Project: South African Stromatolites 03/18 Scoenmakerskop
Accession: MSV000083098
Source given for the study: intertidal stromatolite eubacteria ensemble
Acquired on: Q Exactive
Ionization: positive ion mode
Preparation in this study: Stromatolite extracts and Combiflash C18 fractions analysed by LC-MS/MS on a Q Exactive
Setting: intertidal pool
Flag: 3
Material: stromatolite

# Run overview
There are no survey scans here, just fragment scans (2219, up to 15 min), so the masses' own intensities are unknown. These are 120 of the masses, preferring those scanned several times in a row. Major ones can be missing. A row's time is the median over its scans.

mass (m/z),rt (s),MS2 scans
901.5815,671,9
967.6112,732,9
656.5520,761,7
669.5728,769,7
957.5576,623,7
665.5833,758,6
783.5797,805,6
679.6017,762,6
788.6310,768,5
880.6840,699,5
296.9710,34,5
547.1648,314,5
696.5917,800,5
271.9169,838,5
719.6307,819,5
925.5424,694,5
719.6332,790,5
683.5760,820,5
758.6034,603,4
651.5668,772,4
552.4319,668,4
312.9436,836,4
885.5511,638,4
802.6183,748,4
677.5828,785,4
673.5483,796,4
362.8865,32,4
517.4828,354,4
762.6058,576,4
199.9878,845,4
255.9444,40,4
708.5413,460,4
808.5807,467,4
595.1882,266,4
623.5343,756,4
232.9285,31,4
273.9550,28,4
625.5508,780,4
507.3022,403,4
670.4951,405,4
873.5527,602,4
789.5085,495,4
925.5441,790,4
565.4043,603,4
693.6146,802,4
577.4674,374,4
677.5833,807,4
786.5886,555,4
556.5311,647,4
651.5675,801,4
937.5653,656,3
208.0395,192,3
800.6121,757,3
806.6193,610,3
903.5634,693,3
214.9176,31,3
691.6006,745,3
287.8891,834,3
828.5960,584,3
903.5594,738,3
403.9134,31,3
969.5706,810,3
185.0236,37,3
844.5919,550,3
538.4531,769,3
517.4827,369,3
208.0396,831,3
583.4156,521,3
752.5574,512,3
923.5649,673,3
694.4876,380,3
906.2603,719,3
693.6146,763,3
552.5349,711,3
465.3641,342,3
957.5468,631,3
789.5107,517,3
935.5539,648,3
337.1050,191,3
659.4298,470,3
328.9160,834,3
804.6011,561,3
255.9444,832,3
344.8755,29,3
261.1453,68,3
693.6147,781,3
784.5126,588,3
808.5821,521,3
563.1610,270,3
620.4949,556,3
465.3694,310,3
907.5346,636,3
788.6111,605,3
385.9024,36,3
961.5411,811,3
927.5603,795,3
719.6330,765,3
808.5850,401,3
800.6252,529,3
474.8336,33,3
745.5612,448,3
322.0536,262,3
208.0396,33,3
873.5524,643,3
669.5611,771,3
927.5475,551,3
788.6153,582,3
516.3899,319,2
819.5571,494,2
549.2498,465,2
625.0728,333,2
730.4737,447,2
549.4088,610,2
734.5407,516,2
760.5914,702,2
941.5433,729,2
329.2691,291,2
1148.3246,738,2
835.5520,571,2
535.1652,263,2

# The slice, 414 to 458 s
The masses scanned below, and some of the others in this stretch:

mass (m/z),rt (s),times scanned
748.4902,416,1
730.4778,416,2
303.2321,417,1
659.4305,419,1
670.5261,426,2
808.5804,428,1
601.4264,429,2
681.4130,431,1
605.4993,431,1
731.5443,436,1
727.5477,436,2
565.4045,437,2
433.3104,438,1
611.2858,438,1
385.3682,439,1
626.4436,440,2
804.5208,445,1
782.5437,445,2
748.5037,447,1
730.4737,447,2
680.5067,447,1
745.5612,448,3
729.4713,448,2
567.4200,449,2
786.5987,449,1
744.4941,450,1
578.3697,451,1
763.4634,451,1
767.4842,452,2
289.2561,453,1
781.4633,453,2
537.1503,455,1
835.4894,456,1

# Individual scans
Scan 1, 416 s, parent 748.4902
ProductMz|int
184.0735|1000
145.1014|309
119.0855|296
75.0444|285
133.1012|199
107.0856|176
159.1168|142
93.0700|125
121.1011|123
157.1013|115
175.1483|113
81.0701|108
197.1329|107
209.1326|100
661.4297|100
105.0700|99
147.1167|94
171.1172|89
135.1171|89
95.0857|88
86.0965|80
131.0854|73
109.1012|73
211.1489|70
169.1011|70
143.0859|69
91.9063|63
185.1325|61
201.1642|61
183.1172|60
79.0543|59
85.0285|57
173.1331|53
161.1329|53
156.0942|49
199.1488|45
PC 34:7, C42H70NO8P, [M+H]+; phosphatidylcholine by its class-specific fragments.
Peak assignments:
  211.1489: C16H19+
  209.1326: C16H17+
  201.1642: C15H21+
  199.1488: C15H19+
  197.1329: C15H17+
  185.1325: C14H17+
  184.0735: C5H15NO4P+
  183.1172: C14H15+
  175.1483: C13H19+
  173.1331: C13H17+
  171.1172: C13H15+
  169.1011: C13H13+
  161.1329: C12H17+
  159.1168: C12H15+
  157.1013: C12H13+
  147.1167: C11H15+
  145.1014: C11H13+
  143.0859: C11H11+
  135.1171: C10H15+
  133.1012: C10H13+
  131.0854: C10H11+
  121.1011: C9H13+
  119.0855: C9H11+
  109.1012: C8H13+
  107.0856: C8H11+
  105.0700: C8H9+
  95.0857: C7H11+
  93.0700: C7H9+
  86.0965: C5H12N+
  85.0285: C4H5O2+
  81.0701: C6H9+
  79.0543: C6H7+
  75.0444: C3H7O2+

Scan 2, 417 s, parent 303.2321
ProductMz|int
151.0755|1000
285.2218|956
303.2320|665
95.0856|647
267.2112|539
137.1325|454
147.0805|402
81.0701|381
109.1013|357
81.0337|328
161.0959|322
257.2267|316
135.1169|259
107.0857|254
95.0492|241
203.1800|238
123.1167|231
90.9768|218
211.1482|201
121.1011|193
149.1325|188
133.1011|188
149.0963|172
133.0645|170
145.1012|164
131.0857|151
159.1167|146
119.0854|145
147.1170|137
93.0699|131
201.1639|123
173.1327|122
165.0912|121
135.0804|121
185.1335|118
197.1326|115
The ion is C20H31O2+. Confidence 0.98.
Peak assignments:
  303.2320: precursor
  285.2218: C20H29O+ (loss of H2O)
  267.2112: C20H27+ (loss of 2 H2O)
  257.2267: C19H29+ (loss of CH2O2)
  203.1800: C15H23+ (loss of C5H8O2)
  201.1639: C15H21+ (loss of C5H10O2)
  185.1335: C14H17+ (loss of C6H14O2)
  173.1327: C13H17+ (loss of C7H14O2)
  165.0912: C10H13O2+ (loss of C10H18)
  161.0959: C11H13O+ (loss of C9H18O)
  159.1167: C12H15+ (loss of C8H16O2)
  151.0755: C9H11O2+ (loss of C11H20)
  149.1325: C11H17+ (loss of C9H14O2)
  149.0963: C10H13O+ (loss of C10H18O)
  147.1170: C11H15+ (loss of C9H16O2)
  147.0805: C10H11O+ (loss of C10H20O)
  145.1012: C11H13+ (loss of C9H18O2)
  137.1325: C10H17+ (loss of C10H14O2)
  135.1169: C10H15+ (loss of C10H16O2)
  135.0804: C9H11O+ (loss of C11H20O)
  133.1011: C10H13+ (loss of C10H18O2)
  133.0645: C9H9O+ (loss of C11H22O)
  131.0857: C10H11+ (loss of C10H20O2)
  123.1167: C9H15+ (loss of C11H16O2)
  121.1011: C9H13+ (loss of C11H18O2)
  119.0854: C9H11+ (loss of C11H20O2)
  109.1013: C8H13+ (loss of C12H18O2)
  107.0857: C8H11+ (loss of C12H20O2)
  95.0856: C7H11+
  95.0492: C6H7O+
  93.0699: C7H9+
  81.0701: C6H9+
  81.0337: C5H5O+

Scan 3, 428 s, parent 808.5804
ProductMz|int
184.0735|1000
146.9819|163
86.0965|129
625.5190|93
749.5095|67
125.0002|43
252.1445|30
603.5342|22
Best ion formula, uncertain: C44H84NNaO8P+. Confidence 0.72. Likely class: Glycerophospholipids. This scan alone may not settle the call.
Peak assignments:
  749.5095: C41H75NaO8P+ (loss of C3H9N)
  146.9819: C2H5NaO4P+
  86.0965: C5H12N+

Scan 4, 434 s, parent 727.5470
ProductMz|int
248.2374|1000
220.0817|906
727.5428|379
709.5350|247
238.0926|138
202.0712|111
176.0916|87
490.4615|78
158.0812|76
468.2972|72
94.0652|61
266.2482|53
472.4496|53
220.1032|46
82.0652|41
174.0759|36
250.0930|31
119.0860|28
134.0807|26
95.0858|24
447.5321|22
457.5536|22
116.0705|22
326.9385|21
Mass differences fit H2O to 709.5350. Fragments with one fitting formula: 94.0652 C6H8N+.

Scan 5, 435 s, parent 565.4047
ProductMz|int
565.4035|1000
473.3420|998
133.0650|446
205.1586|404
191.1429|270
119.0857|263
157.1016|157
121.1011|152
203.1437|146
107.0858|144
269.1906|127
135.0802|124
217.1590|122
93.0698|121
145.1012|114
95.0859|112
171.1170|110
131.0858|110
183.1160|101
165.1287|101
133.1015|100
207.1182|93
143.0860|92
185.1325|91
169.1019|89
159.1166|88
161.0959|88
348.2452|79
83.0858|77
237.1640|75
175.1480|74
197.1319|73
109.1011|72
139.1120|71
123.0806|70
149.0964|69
[M+H]+ of C40H52O2: Canthaxanthin (Euglenanone), CC(C=CC=C(C)C=CC1=C(C)C(=O)CCC1(C)C)=CC=CC=C(C)C=CC=C(C)C=CC1=C(C)C(=O)CCC1(C)C, or an isomer much like it. Confidence 0.92.
Possible structures for C40H52O2 [M+H]+ (probability):
  Canthaxanthin (Euglenanone), CC(C=CC=C(C)C=CC1=C(C)C(=O)CCC1(C)C)=CC=CC=C(C)C=CC=C(C)C=CC1=C(C)C(=O)CCC1(C)C, p=20%
  CC(C=CC=C(C)C=CC1=CC(=O)C(C)CC1(C)C)=CC=CC=C(C)C=CC=C(C)C=CC1=C(C)C(=O)CCC1(C)C, p=6%
  CC(C=CC=C(C)C=CC1=C(C)CC(=O)CC1(C)C)=CC=CC=C(C)C=CC=C(C)C=CC1=C(C)CC(=O)CC1(C)C, p=5%
  CC(=O)C1=C(C=CC(C)=CC=CC(C)=CC=CC=C(C)C=CC=C(C)C=CC2=C(C(C)=O)CCC2(C)C)C(C)(C)CC1, p=4%
  something else, p=65%
Peak assignments:
  565.4035: precursor
  473.3420: C33H45O2+ (loss of C7H8)
  269.1906: C19H25O+
  237.1640: C18H21+
  217.1590: C15H21O+
  207.1182: C16H15+
  205.1586: C14H21O+
  203.1437: C14H19O+
  197.1319: C15H17+
  191.1429: C13H19O+
  185.1325: C14H17+
  175.1480: C13H19+
  171.1170: C13H15+
  169.1019: C13H13+
  161.0959: C11H13O+
  159.1166: C12H15+
  157.1016: C12H13+
  149.0964: C10H13O+
  145.1012: C11H13+
  143.0860: C11H11+
  139.1120: C9H15O+
  135.0802: C9H11O+
  133.1015: C10H13+
  133.0650: C9H9O+
  131.0858: C10H11+
  123.0806: C8H11O+
  121.1011: C9H13+
  119.0857: C9H11+
  109.1011: C8H13+
  107.0858: C8H11+
  95.0859: C7H11+
  93.0698: C7H9+
  83.0858: C6H11+

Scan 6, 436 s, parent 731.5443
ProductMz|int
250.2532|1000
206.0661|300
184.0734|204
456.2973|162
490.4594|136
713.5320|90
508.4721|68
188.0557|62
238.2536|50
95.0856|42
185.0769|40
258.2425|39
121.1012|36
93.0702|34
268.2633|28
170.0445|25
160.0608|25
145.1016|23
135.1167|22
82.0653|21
Best ion formula, uncertain: C39H75N2O10+. Confidence 0.57.
Possible structures for C39H74N2O10 [M+H]+ (probability):
  CC(C)CCCCCCCCCC=CC(O)C(COC1(C(=O)O)OC(CN)C(O)C(O)C1O)NC(=O)C(O)CCCCCCCCCCC(C)C, p=15%
  something else, p=85%
Peak assignments:
  713.5320: C39H73N2O9+ (loss of H2O)
  508.4721: C32H62NO3+
  456.2973: C24H42NO7+
  250.2532: C17H32N+
  238.2536: C16H32N+
  206.0661: C7H12NO6+
  188.0557: C7H10NO5+
  95.0856: C7H11+

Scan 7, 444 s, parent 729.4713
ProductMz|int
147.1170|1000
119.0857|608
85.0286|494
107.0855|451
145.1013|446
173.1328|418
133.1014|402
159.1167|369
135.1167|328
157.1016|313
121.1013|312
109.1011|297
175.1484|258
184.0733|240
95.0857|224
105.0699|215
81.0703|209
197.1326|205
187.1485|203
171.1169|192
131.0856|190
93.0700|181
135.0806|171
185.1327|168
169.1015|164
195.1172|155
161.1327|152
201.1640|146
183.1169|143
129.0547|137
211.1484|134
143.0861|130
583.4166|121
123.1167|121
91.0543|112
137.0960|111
Best ion formula, uncertain: C46H65O7+. This scan alone may not settle the call. Confidence 0.76.
Peak assignments:
  583.4166: C40H55O3+ (loss of C6H10O4)
  211.1484: C16H19+
  201.1640: C15H21+
  197.1326: C15H17+
  195.1172: C15H15+
  187.1485: C14H19+
  185.1327: C14H17+
  183.1169: C14H15+
  175.1484: C13H19+
  173.1328: C13H17+
  171.1169: C13H15+
  169.1015: C13H13+
  161.1327: C12H17+
  159.1167: C12H15+
  157.1016: C12H13+
  147.1170: C11H15+
  145.1013: C11H13+
  143.0861: C11H11+
  137.0960: C9H13O+
  135.1167: C10H15+
  135.0806: C9H11O+
  133.1014: C10H13+
  131.0856: C10H11+
  129.0547: C6H9O3+
  123.1167: C9H15+
  121.1013: C9H13+
  119.0857: C9H11+
  109.1011: C8H13+
  107.0855: C8H11+
  105.0699: C8H9+
  95.0857: C7H11+
  93.0700: C7H9+
  91.0543: C7H7+
  85.0286: C4H5O2+
  81.0703: C6H9+

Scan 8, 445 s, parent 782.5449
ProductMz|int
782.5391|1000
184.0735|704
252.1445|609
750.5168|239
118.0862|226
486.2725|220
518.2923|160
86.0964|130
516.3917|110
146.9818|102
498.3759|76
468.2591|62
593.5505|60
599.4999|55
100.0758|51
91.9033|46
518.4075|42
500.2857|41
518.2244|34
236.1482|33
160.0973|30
Mass differences fit CH4O to 750.5168. Fragments with one fitting formula: 118.0862 C5H12NO2+, 100.0758 C5H10NO+, 86.0964 C5H12N+.

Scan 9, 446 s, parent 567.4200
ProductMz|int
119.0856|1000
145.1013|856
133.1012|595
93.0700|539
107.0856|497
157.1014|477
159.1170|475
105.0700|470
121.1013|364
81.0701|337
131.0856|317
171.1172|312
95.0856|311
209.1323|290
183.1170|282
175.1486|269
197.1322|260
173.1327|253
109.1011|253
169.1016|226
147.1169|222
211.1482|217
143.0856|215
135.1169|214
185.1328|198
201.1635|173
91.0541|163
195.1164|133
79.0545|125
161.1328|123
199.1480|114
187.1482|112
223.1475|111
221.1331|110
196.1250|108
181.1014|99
The ion is C40H55O2+. Confidence 1.00. Likely class: Prenol lipids.
Peak assignments:
  223.1475: C17H19+
  221.1331: C17H17+
  211.1482: C16H19+
  209.1323: C16H17+
  201.1635: C15H21+
  199.1480: C15H19+
  197.1322: C15H17+
  196.1250: C15H16+•
  195.1164: C15H15+
  187.1482: C14H19+
  185.1328: C14H17+
  183.1170: C14H15+
  181.1014: C14H13+
  175.1486: C13H19+
  173.1327: C13H17+
  171.1172: C13H15+
  169.1016: C13H13+
  161.1328: C12H17+
  159.1170: C12H15+
  157.1014: C12H13+
  147.1169: C11H15+
  145.1013: C11H13+
  143.0856: C11H11+
  135.1169: C10H15+
  133.1012: C10H13+
  131.0856: C10H11+
  121.1013: C9H13+
  119.0856: C9H11+
  109.1011: C8H13+
  107.0856: C8H11+
  105.0700: C8H9+
  95.0856: C7H11+
  93.0700: C7H9+
  91.0541: C7H7+
  81.0701: C6H9+
  79.0545: C6H7+

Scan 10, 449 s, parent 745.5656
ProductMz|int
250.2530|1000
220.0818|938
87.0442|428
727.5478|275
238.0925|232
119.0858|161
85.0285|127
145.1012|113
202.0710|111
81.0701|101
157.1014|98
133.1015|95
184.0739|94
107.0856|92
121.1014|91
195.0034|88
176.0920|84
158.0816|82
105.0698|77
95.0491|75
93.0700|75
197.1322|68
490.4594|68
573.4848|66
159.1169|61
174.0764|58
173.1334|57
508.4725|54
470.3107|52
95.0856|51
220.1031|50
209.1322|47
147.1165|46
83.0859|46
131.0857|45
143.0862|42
Fragments with one fitting formula: 173.1334 C13H17+, 159.1169 C12H15+, 158.0816 C7H12NO3+, 157.1014 C12H13+, 145.1012 C11H13+, 133.1015 C10H13+, 121.1014 C9H13+, 119.0858 C9H11+, 107.0856 C8H11+, 105.0698 C8H9+, 95.0856 C7H11+, 93.0700 C7H9+, 87.0442 C4H7O2+, 85.0285 C4H5O2+, 81.0701 C6H9+.

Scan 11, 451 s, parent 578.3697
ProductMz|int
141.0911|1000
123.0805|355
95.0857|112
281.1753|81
Best ion formula, uncertain: C32H52NO8+. Confidence 0.53.
Peak assignments:
  281.1753: C16H25O4+
  141.0911: C8H13O2+
  123.0805: C8H11O+
  95.0857: C7H11+

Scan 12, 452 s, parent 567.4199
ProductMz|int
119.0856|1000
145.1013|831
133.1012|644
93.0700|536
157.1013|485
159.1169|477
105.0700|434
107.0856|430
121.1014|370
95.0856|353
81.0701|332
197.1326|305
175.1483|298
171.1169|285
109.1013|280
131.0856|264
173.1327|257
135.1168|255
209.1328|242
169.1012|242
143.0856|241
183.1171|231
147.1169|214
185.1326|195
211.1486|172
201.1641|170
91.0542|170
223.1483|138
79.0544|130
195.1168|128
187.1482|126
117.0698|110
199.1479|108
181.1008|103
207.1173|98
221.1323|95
The ion is C40H55O2+. Confidence 1.00.
Peak assignments:
  223.1483: C17H19+
  221.1323: C17H17+
  211.1486: C16H19+
  209.1328: C16H17+
  207.1173: C16H15+
  201.1641: C15H21+
  199.1479: C15H19+
  197.1326: C15H17+
  195.1168: C15H15+
  187.1482: C14H19+
  185.1326: C14H17+
  183.1171: C14H15+
  181.1008: C14H13+
  175.1483: C13H19+
  173.1327: C13H17+
  171.1169: C13H15+
  169.1012: C13H13+
  159.1169: C12H15+
  157.1013: C12H13+
  147.1169: C11H15+
  145.1013: C11H13+
  143.0856: C11H11+
  135.1168: C10H15+
  133.1012: C10H13+
  131.0856: C10H11+
  121.1014: C9H13+
  119.0856: C9H11+
  117.0698: C9H9+
  109.1013: C8H13+
  107.0856: C8H11+
  105.0700: C8H9+
  95.0856: C7H11+
  93.0700: C7H9+
  91.0542: C7H7+
  81.0701: C6H9+
  79.0544: C6H7+

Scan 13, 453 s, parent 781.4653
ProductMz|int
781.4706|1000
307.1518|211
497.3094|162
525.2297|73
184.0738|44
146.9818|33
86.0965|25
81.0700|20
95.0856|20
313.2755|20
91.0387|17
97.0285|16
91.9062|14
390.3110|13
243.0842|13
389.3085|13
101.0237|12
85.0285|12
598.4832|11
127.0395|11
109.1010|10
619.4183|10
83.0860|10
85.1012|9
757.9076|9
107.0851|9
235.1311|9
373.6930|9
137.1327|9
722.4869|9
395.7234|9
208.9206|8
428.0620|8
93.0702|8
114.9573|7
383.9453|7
Fragments with one fitting formula: 127.0395 C6H7O3+, 101.0237 C4H5O3+, 97.0285 C5H5O2+, 95.0856 C7H11+, 91.0387 C3H7O3+, 86.0965 C5H12N+, 85.0285 C4H5O2+, 81.0700 C6H9+.

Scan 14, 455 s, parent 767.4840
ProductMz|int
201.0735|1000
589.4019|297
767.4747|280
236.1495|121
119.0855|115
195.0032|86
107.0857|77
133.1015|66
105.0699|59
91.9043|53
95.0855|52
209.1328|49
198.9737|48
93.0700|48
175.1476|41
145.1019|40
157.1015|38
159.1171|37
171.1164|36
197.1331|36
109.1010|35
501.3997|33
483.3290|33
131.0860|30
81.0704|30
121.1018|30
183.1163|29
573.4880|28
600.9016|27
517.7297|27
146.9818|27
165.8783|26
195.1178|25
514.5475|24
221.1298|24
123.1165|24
Ion C47H68NaO7+, likely [M+Na]+ of C47H68O7; structure open. Confidence 0.90.
Peak assignments:
  589.4019: C40H54NaO2+ (loss of C7H14O5)
  209.1328: C16H17+
  201.0735: C7H14NaO5+
  175.1476: C13H19+
  133.1015: C10H13+
  119.0855: C9H11+
  107.0857: C8H11+
  105.0699: C8H9+
  95.0855: C7H11+
  93.0700: C7H9+

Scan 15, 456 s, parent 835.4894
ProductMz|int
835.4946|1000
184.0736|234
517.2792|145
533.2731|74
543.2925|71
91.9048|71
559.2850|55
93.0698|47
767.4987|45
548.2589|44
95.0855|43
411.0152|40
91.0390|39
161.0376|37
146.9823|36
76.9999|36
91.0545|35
Fragments with one fitting formula: 95.0855 C7H11+, 93.0698 C7H9+, 91.0545 C7H7+, 91.0390 C3H7O3+.

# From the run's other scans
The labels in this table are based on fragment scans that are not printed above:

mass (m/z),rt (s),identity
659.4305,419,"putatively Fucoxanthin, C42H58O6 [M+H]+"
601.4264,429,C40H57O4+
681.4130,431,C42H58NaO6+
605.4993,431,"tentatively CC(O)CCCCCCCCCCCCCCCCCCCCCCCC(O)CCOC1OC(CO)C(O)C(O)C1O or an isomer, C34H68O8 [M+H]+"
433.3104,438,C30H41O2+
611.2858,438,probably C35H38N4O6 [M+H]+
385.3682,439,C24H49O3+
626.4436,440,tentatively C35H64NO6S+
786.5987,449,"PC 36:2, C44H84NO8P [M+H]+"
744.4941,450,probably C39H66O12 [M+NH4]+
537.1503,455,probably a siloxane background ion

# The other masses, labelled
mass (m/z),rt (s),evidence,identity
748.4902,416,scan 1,"PC 34:7, C42H70NO8P [M+H]+"
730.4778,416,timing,probably [M+H-H2O]+ of the molecule that gives 748.4902 (PC 34:7)
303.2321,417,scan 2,C20H31O2+
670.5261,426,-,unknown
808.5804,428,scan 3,tentatively C44H84NNaO8P+
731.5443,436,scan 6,tentatively C39H75N2O10+
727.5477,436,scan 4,unknown
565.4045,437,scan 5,"Canthaxanthin (Euglenanone) or an isomer, C40H52O2 [M+H]+"
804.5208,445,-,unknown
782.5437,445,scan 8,unknown
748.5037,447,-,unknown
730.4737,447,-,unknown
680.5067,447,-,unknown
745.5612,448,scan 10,unknown
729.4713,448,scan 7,tentatively C46H65O7+
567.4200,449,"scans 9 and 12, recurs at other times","C40H55O2+ (perhaps background, or a peak's tail)"
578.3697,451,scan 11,tentatively C32H52NO8+
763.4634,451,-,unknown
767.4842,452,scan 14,probably C47H68O7 [M+Na]+
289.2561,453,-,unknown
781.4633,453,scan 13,unknown
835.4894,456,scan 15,unknown

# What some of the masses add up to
- At 416 s, 2 masses probably come from one molecule, PC 34:7 (C42H70NO8P): 748.4902 [M+H]+ and 730.4778 [M+H-H2O]+.